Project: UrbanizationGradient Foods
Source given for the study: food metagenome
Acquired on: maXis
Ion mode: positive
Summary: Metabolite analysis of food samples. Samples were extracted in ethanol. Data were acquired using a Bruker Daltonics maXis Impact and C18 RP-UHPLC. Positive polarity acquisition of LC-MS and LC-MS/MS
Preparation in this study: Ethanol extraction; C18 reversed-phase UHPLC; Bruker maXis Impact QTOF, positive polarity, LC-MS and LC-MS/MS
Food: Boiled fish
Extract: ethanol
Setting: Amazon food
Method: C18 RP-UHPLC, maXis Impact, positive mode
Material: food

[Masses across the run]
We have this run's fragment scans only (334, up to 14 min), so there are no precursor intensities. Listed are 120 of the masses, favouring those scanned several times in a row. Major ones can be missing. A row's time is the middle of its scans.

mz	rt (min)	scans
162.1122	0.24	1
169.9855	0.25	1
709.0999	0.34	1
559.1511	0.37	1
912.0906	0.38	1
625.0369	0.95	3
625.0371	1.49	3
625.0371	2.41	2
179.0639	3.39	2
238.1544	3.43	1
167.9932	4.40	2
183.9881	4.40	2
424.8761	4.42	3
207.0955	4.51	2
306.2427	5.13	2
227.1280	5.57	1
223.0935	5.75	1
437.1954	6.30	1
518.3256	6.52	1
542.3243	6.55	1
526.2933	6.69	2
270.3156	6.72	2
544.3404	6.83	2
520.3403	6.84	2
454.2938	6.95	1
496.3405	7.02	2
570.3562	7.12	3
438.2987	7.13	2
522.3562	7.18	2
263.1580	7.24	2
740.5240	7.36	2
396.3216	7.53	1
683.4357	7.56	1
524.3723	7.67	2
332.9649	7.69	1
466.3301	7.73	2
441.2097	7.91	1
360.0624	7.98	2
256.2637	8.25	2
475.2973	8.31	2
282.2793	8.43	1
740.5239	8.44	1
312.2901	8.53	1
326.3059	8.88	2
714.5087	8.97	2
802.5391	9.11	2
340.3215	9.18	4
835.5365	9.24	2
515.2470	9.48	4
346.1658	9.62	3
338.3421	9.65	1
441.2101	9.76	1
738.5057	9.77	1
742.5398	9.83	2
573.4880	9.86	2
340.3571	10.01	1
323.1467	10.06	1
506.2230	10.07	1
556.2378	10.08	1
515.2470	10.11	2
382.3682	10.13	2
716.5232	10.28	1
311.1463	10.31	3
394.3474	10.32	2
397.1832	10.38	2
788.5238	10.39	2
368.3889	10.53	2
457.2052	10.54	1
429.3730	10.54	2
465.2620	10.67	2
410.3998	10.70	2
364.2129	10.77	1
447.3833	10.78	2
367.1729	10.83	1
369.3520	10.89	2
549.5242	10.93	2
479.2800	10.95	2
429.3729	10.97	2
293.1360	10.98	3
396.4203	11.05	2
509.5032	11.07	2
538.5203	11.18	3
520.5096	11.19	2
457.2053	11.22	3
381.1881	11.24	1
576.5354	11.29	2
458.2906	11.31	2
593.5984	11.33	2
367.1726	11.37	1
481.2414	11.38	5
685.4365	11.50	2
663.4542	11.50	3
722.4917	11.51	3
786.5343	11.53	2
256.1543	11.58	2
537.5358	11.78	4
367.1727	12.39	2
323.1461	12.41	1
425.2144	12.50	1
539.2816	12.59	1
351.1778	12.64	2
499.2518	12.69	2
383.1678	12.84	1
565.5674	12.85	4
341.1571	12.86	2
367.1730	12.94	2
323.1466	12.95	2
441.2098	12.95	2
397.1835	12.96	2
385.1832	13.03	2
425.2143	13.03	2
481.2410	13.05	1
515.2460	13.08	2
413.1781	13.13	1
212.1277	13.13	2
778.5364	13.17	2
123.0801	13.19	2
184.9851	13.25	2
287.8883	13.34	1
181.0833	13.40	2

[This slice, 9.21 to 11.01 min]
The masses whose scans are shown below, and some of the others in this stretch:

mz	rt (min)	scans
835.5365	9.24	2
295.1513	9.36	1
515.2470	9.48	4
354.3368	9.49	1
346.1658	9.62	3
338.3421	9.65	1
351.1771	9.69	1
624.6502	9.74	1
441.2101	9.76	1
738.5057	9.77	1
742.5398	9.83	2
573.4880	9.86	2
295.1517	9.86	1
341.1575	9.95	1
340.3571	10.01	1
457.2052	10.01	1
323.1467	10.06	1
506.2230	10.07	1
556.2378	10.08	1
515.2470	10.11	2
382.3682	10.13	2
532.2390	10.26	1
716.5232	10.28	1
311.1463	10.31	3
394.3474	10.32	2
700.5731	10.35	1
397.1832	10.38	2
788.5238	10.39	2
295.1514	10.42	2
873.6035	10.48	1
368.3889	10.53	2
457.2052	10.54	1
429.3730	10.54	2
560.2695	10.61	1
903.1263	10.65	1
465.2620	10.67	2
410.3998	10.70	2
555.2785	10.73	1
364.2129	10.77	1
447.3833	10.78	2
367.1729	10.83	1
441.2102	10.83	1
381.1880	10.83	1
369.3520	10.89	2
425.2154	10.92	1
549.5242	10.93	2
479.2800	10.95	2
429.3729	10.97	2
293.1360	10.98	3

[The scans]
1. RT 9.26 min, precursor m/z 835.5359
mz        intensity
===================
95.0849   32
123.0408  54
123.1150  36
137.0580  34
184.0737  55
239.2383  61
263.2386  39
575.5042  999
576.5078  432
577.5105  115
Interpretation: Tentatively the lipid PI 34:2 (C43H79O13P, [M+H]+). Confidence 0.62.
Peak formulas, by exact mass:
  575.5042: C37H67O4+

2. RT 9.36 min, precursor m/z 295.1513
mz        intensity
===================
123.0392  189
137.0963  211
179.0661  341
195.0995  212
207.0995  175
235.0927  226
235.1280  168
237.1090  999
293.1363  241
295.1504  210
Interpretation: Low-mass fragments fit 137.0963 C9H13O+.

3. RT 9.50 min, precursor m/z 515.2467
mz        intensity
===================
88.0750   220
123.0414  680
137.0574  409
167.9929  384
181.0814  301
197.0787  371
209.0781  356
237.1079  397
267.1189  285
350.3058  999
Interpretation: Best ion formula, uncertain: C21H35N6O9+. The call may need more than this one scan. Confidence 0.74.
Peak formulas, by exact mass:
  88.0750: C4H10NO+
  197.0787: C6H9N6O2+

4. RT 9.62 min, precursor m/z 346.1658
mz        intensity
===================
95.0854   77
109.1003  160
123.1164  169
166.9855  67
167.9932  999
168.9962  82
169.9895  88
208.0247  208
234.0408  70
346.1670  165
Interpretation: Best ion formula, uncertain: C19H24NO5+. The call may need more than this one scan. Confidence 0.73.
Peak formulas, by exact mass:
  95.0854: C7H11+
  109.1003: C8H13+
  123.1164: C9H15+
  208.0247: C9H6NO5+
  346.1670: precursor

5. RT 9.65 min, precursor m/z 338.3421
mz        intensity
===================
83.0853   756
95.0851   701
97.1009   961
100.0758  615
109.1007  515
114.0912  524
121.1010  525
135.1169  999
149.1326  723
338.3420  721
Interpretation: C22H44NO+; most likely C22H43NO as [M+H]+. No structure assigned. Confidence 0.96. Class: Fatty Acyls.
Peak formulas, by exact mass:
  83.0853: C6H11+
  95.0851: C7H11+
  97.1009: C7H13+
  100.0758: C5H10NO+
  109.1007: C8H13+
  114.0912: C6H12NO+
  121.1010: C9H13+
  135.1169: C10H15+
  149.1326: C11H17+
  338.3420: precursor

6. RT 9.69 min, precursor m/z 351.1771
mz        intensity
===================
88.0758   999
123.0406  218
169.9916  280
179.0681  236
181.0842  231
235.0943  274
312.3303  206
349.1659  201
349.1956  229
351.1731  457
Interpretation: Best ion formula, uncertain: C17H28NaO6+. The call may need more than this one scan. Confidence 0.55.
Peak formulas, by exact mass:
  179.0681: C8H12NaO3+
  235.0943: C11H16NaO4+
  351.1731: precursor

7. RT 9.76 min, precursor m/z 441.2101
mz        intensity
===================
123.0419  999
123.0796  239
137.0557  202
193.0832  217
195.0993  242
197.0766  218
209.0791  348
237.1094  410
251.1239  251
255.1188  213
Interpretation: No confident match or formula.

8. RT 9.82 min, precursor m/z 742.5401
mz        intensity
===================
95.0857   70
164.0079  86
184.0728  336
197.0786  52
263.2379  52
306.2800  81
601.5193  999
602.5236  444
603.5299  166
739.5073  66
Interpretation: Ion formula C41H77NO8P+; adduct and structure open. Confidence 0.99.
Peak formulas, by exact mass:
  95.0857: C7H11+
  184.0728: C5H15NO4P+
  263.2379: C18H31O+
  306.2800: C20H36NO+
  601.5193: C39H69O4+

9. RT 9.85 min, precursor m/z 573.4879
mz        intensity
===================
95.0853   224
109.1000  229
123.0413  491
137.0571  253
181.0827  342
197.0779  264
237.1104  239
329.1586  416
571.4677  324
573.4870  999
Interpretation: Low-mass fragments fit 95.0853 C7H11+.

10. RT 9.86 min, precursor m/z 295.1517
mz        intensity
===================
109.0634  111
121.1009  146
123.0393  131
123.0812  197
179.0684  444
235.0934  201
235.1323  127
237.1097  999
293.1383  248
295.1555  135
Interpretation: Best ion formula, uncertain: C11H23N2O7+. The call may need more than this one scan.

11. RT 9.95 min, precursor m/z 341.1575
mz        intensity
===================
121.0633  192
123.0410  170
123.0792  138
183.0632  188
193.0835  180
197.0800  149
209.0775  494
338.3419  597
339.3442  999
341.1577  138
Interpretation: Best ion formula, uncertain: C15H26NaO7+. Another ion of the same compound would help confirm this.

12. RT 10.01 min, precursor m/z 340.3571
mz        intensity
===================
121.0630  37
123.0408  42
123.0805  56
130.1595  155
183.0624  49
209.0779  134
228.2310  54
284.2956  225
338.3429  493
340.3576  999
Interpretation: C22H46NO+; most likely C22H45NO as [M+H]+. No structure assigned.

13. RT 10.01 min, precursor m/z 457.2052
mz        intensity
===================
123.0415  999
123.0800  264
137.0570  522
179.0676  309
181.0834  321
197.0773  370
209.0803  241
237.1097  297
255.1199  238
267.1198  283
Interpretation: Best ion formula, uncertain: C20H34NaO10+. The call may need more than this one scan. Confidence 0.63.
Peak formulas, by exact mass:
  179.0676: C8H12NaO3+
  197.0773: C8H14NaO4+
  255.1199: C11H20NaO5+
  267.1198: C12H20NaO5+

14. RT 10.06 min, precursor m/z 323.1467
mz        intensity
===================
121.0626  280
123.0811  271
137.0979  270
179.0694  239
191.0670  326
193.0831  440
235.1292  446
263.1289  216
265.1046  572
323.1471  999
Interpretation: Best ion formula, uncertain: C15H24NaO6+. This scan alone may not settle the call. Confidence 0.77.
Peak formulas, by exact mass:
  121.0626: C6H10NaO+
  179.0694: C10H11O3+
  191.0670: C9H12NaO3+
  193.0831: C9H14NaO3+
  235.1292: C12H20NaO3+ loss of C3H4O3
  265.1046: C12H18NaO5+ loss of C3H6O
  323.1471: precursor

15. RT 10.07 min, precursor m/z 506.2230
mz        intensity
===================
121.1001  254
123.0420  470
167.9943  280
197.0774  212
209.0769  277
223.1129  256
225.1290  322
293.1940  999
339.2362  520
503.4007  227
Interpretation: Unknown.

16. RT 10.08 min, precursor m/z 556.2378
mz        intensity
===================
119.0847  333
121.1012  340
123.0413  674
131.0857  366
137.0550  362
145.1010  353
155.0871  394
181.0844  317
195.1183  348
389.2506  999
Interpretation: Low-mass fragments fit 145.1010 C11H13+, 131.0857 C10H11+, 121.1012 C9H13+, 119.0847 C9H11+.

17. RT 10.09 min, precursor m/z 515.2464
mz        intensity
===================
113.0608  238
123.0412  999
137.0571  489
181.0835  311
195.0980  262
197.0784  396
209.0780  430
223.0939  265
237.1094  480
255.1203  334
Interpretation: Best ion formula, uncertain: C21H35N6O9+. The call may need more than this one scan. Confidence 0.79.
Peak formulas, by exact mass:
  197.0784: C6H9N6O2+
  223.0939: C8H11N6O2+
  255.1203: C9H15N6O3+

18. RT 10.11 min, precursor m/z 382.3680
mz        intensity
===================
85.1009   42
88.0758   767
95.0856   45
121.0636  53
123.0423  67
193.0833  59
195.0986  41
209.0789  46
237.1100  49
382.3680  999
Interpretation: Low-mass fragments fit 95.0856 C7H11+, 88.0758 C4H10NO+, 85.1009 C6H13+. Tentative formulas, best first: C24H48NO2+ 0.32.

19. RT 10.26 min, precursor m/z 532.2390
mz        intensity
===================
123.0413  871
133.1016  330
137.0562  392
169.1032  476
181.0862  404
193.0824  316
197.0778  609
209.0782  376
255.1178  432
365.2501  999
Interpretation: Low-mass fragments fit 133.1016 C10H13+.

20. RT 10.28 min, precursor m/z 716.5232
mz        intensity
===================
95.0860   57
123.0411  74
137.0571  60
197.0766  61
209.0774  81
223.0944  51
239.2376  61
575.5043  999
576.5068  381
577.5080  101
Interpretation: Level 3: PE 34:2 | C39H74NO8P | [M+H]+. Only the total of carbons and double bonds is known.
Peak formulas, by exact mass:
  95.0860: C7H11+
  239.2376: C16H31O+
  575.5043: C37H67O4+

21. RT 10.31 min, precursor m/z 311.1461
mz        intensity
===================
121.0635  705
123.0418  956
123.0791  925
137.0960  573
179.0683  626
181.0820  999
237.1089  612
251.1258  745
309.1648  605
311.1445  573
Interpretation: Low-mass fragments fit 137.0960 C9H13O+.

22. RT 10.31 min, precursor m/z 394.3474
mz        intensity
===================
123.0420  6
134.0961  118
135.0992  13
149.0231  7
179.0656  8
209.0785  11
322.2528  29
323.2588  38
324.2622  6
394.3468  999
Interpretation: [M+H]+ of C28H43N; best candidate, uncertain: DODPA, CC(C)(C)CC(C)(C)c1ccc(Nc2ccc(C(C)(C)CC(C)(C)C)cc2)cc1. Confidence 0.64. Class: Benzene and substituted derivatives. This scan alone may not settle the call.
Structure candidates for C28H43N [M+H]+, most likely first:
  DODPA, CC(C)(C)CC(C)(C)c1ccc(Nc2ccc(C(C)(C)CC(C)(C)C)cc2)cc1: 0.64
  CCCCCC(C)(C)c1ccc(Nc2ccc(C(C)(C)CCCCC)cc2)cc1: 0.04
  other: 0.32
Peak formulas, by exact mass:
  134.0961: C9H12N+
  322.2528: C23H32N+ loss of C5H12
  323.2588: C23H33N+•
  394.3468: precursor

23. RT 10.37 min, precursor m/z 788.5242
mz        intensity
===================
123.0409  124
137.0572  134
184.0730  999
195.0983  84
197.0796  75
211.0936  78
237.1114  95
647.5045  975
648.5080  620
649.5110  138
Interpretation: Ion formula C45H75NO8P+; adduct and structure open. Confidence 1.00.
Peak formulas, by exact mass:
  184.0730: C5H15NO4P+
  197.0796: C10H13O4+
  647.5045: C43H67O4+

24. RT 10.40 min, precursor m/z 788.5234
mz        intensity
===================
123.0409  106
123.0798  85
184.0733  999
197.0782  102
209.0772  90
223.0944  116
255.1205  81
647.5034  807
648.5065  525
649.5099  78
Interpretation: Ion formula C45H75NO8P+; adduct and structure open. Confidence 0.93. Class: Glycerophospholipids.
Peak formulas, by exact mass:
  184.0733: C5H15NO4P+
  647.5034: C43H67O4+

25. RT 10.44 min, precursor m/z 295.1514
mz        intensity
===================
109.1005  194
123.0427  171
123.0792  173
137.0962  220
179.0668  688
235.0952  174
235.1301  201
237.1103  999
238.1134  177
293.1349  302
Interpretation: Neutral losses: C2H4O2 to 235.1301. Low-mass fragments fit 137.0962 C9H13O+, 109.1005 C8H13+.

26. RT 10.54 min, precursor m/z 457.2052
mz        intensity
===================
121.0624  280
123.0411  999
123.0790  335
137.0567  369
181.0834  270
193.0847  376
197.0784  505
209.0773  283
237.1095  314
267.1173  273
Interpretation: C20H34NaO10+; most likely C20H34O10 as [M+Na]+. No structure assigned. Confidence 0.82.
Peak formulas, by exact mass:
  121.0624: C6H10NaO+
  193.0847: C11H13O3+
  197.0784: C8H14NaO4+

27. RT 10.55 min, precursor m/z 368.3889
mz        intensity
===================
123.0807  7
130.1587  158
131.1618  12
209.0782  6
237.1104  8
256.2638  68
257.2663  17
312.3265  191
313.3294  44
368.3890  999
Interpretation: C24H50NO+; most likely C24H49NO as [M+H]+. No structure assigned. Confidence 0.99.
Structure candidates for C24H49NO [M+H]+, most likely first:
  N,N-dibutylhexadecanamide, CCCCCCCCCCCCCCCC(=O)N(CCCC)CCCC: 0.29
  CCCCCCCCCCCCCCCC(=O)N(CC(C)C)CC(C)C (in silico): 0.10
  other: 0.61
Peak formulas, by exact mass:
  130.1587: C8H20N+
  256.2638: C16H34NO+
  312.3265: C20H42NO+ loss of C4H8
  368.3890: precursor

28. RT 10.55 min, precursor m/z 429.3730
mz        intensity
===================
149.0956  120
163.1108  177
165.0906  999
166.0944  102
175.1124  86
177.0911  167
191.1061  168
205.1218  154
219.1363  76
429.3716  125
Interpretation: C29H49O2+; most likely C29H48O2 as [M+H]+. No structure assigned. Confidence 0.71.
Peak formulas, by exact mass:
  149.0956: C10H13O+
  163.1108: C11H15O+
  165.0906: C10H13O2+
  175.1124: C12H15O+
  177.0911: C11H13O2+
  191.1061: C12H15O2+
  205.1218: C13H17O2+
  429.3716: precursor

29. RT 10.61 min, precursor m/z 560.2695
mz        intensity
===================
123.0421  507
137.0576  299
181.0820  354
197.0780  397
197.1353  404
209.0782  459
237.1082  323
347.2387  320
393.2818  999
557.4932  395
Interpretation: No confident match or formula.

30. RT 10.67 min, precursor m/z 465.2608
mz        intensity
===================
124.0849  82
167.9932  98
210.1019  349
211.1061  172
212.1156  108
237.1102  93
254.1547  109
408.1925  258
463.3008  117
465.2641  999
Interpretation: No confident match or formula.

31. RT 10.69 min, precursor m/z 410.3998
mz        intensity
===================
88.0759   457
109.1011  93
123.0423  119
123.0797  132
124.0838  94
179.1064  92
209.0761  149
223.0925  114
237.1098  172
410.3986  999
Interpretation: Low-mass fragments fit 109.1011 C8H13+, 88.0759 C4H10NO+.

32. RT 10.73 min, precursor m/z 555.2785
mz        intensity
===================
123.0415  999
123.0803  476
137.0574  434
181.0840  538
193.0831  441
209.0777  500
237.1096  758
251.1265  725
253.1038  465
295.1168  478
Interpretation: Not annotated.

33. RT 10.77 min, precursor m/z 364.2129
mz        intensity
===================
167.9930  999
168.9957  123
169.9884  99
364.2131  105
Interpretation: C21H34NS2+; most likely C21H33NS2 as [M+H]+. No structure assigned. Confidence 0.75.
Structure candidates for C21H33NS2 [M+H]+, most likely first:
  CCCCCCCCCCCCCCSc1nc2ccccc2s1 (in silico): 0.20
  other: 0.80
Peak formulas, by exact mass:
  167.9930: C7H6NS2+
  364.2131: precursor

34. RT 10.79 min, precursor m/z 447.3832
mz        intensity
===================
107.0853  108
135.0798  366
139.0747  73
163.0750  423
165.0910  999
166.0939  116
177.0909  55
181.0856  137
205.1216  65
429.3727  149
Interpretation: Ion formula C29H51O3+; adduct and structure open. Confidence 1.00.
Peak formulas, by exact mass:
  107.0853: C8H11+
  135.0798: C9H11O+
  139.0747: C8H11O2+
  163.0750: C10H11O2+
  165.0910: C10H13O2+
  177.0909: C11H13O2+
  205.1216: C13H17O2+
  429.3727: C29H49O2+ loss of H2O

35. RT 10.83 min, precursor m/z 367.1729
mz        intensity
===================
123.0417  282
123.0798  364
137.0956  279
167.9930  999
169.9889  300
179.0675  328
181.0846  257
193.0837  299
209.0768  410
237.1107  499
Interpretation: Best ion formula, uncertain: C17H28NaO7+. The call may need more than this one scan. Confidence 0.64.
Peak formulas, by exact mass:
  137.0956: C9H13O+
  179.0675: C8H12NaO3+
  193.0837: C9H14NaO3+

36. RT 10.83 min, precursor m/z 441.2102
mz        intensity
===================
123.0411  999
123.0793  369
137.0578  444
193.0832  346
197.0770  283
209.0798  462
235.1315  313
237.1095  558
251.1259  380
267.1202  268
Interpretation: No confident match or formula.

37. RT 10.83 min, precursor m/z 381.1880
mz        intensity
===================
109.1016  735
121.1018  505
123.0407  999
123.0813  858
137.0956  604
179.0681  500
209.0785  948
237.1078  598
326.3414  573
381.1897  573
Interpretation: Best ion formula, uncertain: C18H30NaO7+. The call may need more than this one scan. Confidence 0.61.
Peak formulas, by exact mass:
  109.1016: C8H13+
  121.1018: C9H13+
  137.0956: C9H13O+
  179.0681: C8H12NaO3+
  381.1897: precursor

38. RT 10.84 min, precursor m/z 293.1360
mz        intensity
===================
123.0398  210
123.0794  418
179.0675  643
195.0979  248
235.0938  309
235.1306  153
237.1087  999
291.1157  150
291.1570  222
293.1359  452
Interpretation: Best ion formula, uncertain: C14H22NaO5+. Another ion of the same compound would help confirm this. Confidence 0.72.
Peak formulas, by exact mass:
  179.0675: C8H12NaO3+
  195.0979: C9H16NaO3+ loss of C5H6O2
  235.0938: C11H16NaO4+ loss of C3H6O
  235.1306: C12H20NaO3+ loss of C2H2O2
  293.1359: precursor

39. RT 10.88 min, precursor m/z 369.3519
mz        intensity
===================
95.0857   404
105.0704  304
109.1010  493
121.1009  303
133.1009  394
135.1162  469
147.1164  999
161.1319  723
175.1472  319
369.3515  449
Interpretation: Ion formula C27H45+; adduct and structure open. Confidence 1.00.
Peak formulas, by exact mass:
  95.0857: C7H11+
  105.0704: C8H9+
  109.1010: C8H13+
  121.1009: C9H13+
  133.1009: C10H13+
  135.1162: C10H15+
  147.1164: C11H15+
  161.1319: C12H17+
  175.1472: C13H19+
  369.3515: precursor

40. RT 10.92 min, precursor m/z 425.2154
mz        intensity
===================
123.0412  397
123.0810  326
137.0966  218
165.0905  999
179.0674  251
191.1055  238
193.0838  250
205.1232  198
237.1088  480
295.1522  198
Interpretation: Best ion formula, uncertain: C20H34NaO8+. The call may need more than this one scan. Confidence 0.65.
Peak formulas, by exact mass:
  137.0966: C9H13O+
  165.0905: C10H13O2+
  179.0674: C8H12NaO3+
  191.1055: C12H15O2+
  193.0838: C9H14NaO3+

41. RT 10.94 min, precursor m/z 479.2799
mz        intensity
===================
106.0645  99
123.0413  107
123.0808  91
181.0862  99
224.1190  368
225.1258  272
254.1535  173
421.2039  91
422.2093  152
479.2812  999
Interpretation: Low-mass fragments fit 106.0645 C7H8N+.

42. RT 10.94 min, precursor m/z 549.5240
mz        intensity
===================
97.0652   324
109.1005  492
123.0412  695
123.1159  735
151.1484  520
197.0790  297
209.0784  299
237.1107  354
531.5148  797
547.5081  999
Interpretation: The ion is best explained as C36H69O3+.
Peak formulas, by exact mass:
  97.0652: C6H9O+
  109.1005: C8H13+
  123.1159: C9H15+
  151.1484: C11H19+
  531.5148: C36H67O2+ loss of H2O

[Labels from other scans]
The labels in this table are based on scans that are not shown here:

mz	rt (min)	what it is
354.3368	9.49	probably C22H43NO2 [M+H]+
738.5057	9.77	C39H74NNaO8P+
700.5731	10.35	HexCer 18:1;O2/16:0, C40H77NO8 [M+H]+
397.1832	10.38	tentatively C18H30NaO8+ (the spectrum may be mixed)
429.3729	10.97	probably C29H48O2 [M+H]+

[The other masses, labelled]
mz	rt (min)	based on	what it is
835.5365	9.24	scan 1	tentatively PI 34:2, C43H79O13P [M+H]+
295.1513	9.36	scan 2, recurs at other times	no label (perhaps background, or a peak's tail)
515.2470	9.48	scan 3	tentatively C21H35N6O9+
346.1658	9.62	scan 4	tentatively C19H24NO5+
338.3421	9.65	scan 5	probably C22H43NO [M+H]+
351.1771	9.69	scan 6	tentatively C17H28NaO6+
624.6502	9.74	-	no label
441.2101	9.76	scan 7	no label
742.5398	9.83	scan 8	C41H77NO8P+
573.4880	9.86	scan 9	no label
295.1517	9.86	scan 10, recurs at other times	tentatively C11H23N2O7+ (perhaps background, or a peak's tail)
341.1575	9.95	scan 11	tentatively C15H26NaO7+
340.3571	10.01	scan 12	probably C22H45NO [M+H]+
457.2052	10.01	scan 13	tentatively C20H34NaO10+
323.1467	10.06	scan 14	tentatively C15H24NaO6+
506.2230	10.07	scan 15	no label
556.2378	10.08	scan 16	no label
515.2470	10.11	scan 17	tentatively C21H35N6O9+
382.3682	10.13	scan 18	no label
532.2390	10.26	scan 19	no label
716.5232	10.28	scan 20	PE 34:2, C39H74NO8P [M+H]+
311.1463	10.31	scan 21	no label
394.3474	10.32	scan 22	tentatively DODPA, C28H43N [M+H]+, usually a lab contaminant
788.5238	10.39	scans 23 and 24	C45H75NO8P+
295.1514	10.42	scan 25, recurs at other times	no label (perhaps background, or a peak's tail)
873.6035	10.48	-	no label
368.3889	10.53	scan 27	probably C24H49NO [M+H]+
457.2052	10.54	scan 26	probably C20H34O10 [M+Na]+
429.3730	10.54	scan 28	probably C29H48O2 [M+H]+
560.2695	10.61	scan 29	no label
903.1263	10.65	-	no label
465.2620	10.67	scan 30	no label
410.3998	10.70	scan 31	no label
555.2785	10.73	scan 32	no label
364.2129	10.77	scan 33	probably C21H33NS2 [M+H]+
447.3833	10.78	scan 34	C29H51O3+
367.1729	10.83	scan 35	tentatively C17H28NaO7+
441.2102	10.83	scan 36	no label
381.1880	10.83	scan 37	tentatively C18H30NaO7+
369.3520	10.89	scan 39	C27H45+
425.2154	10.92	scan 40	tentatively C20H34NaO8+
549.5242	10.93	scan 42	C36H69O3+
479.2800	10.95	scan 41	no label
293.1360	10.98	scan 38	tentatively C14H22NaO5+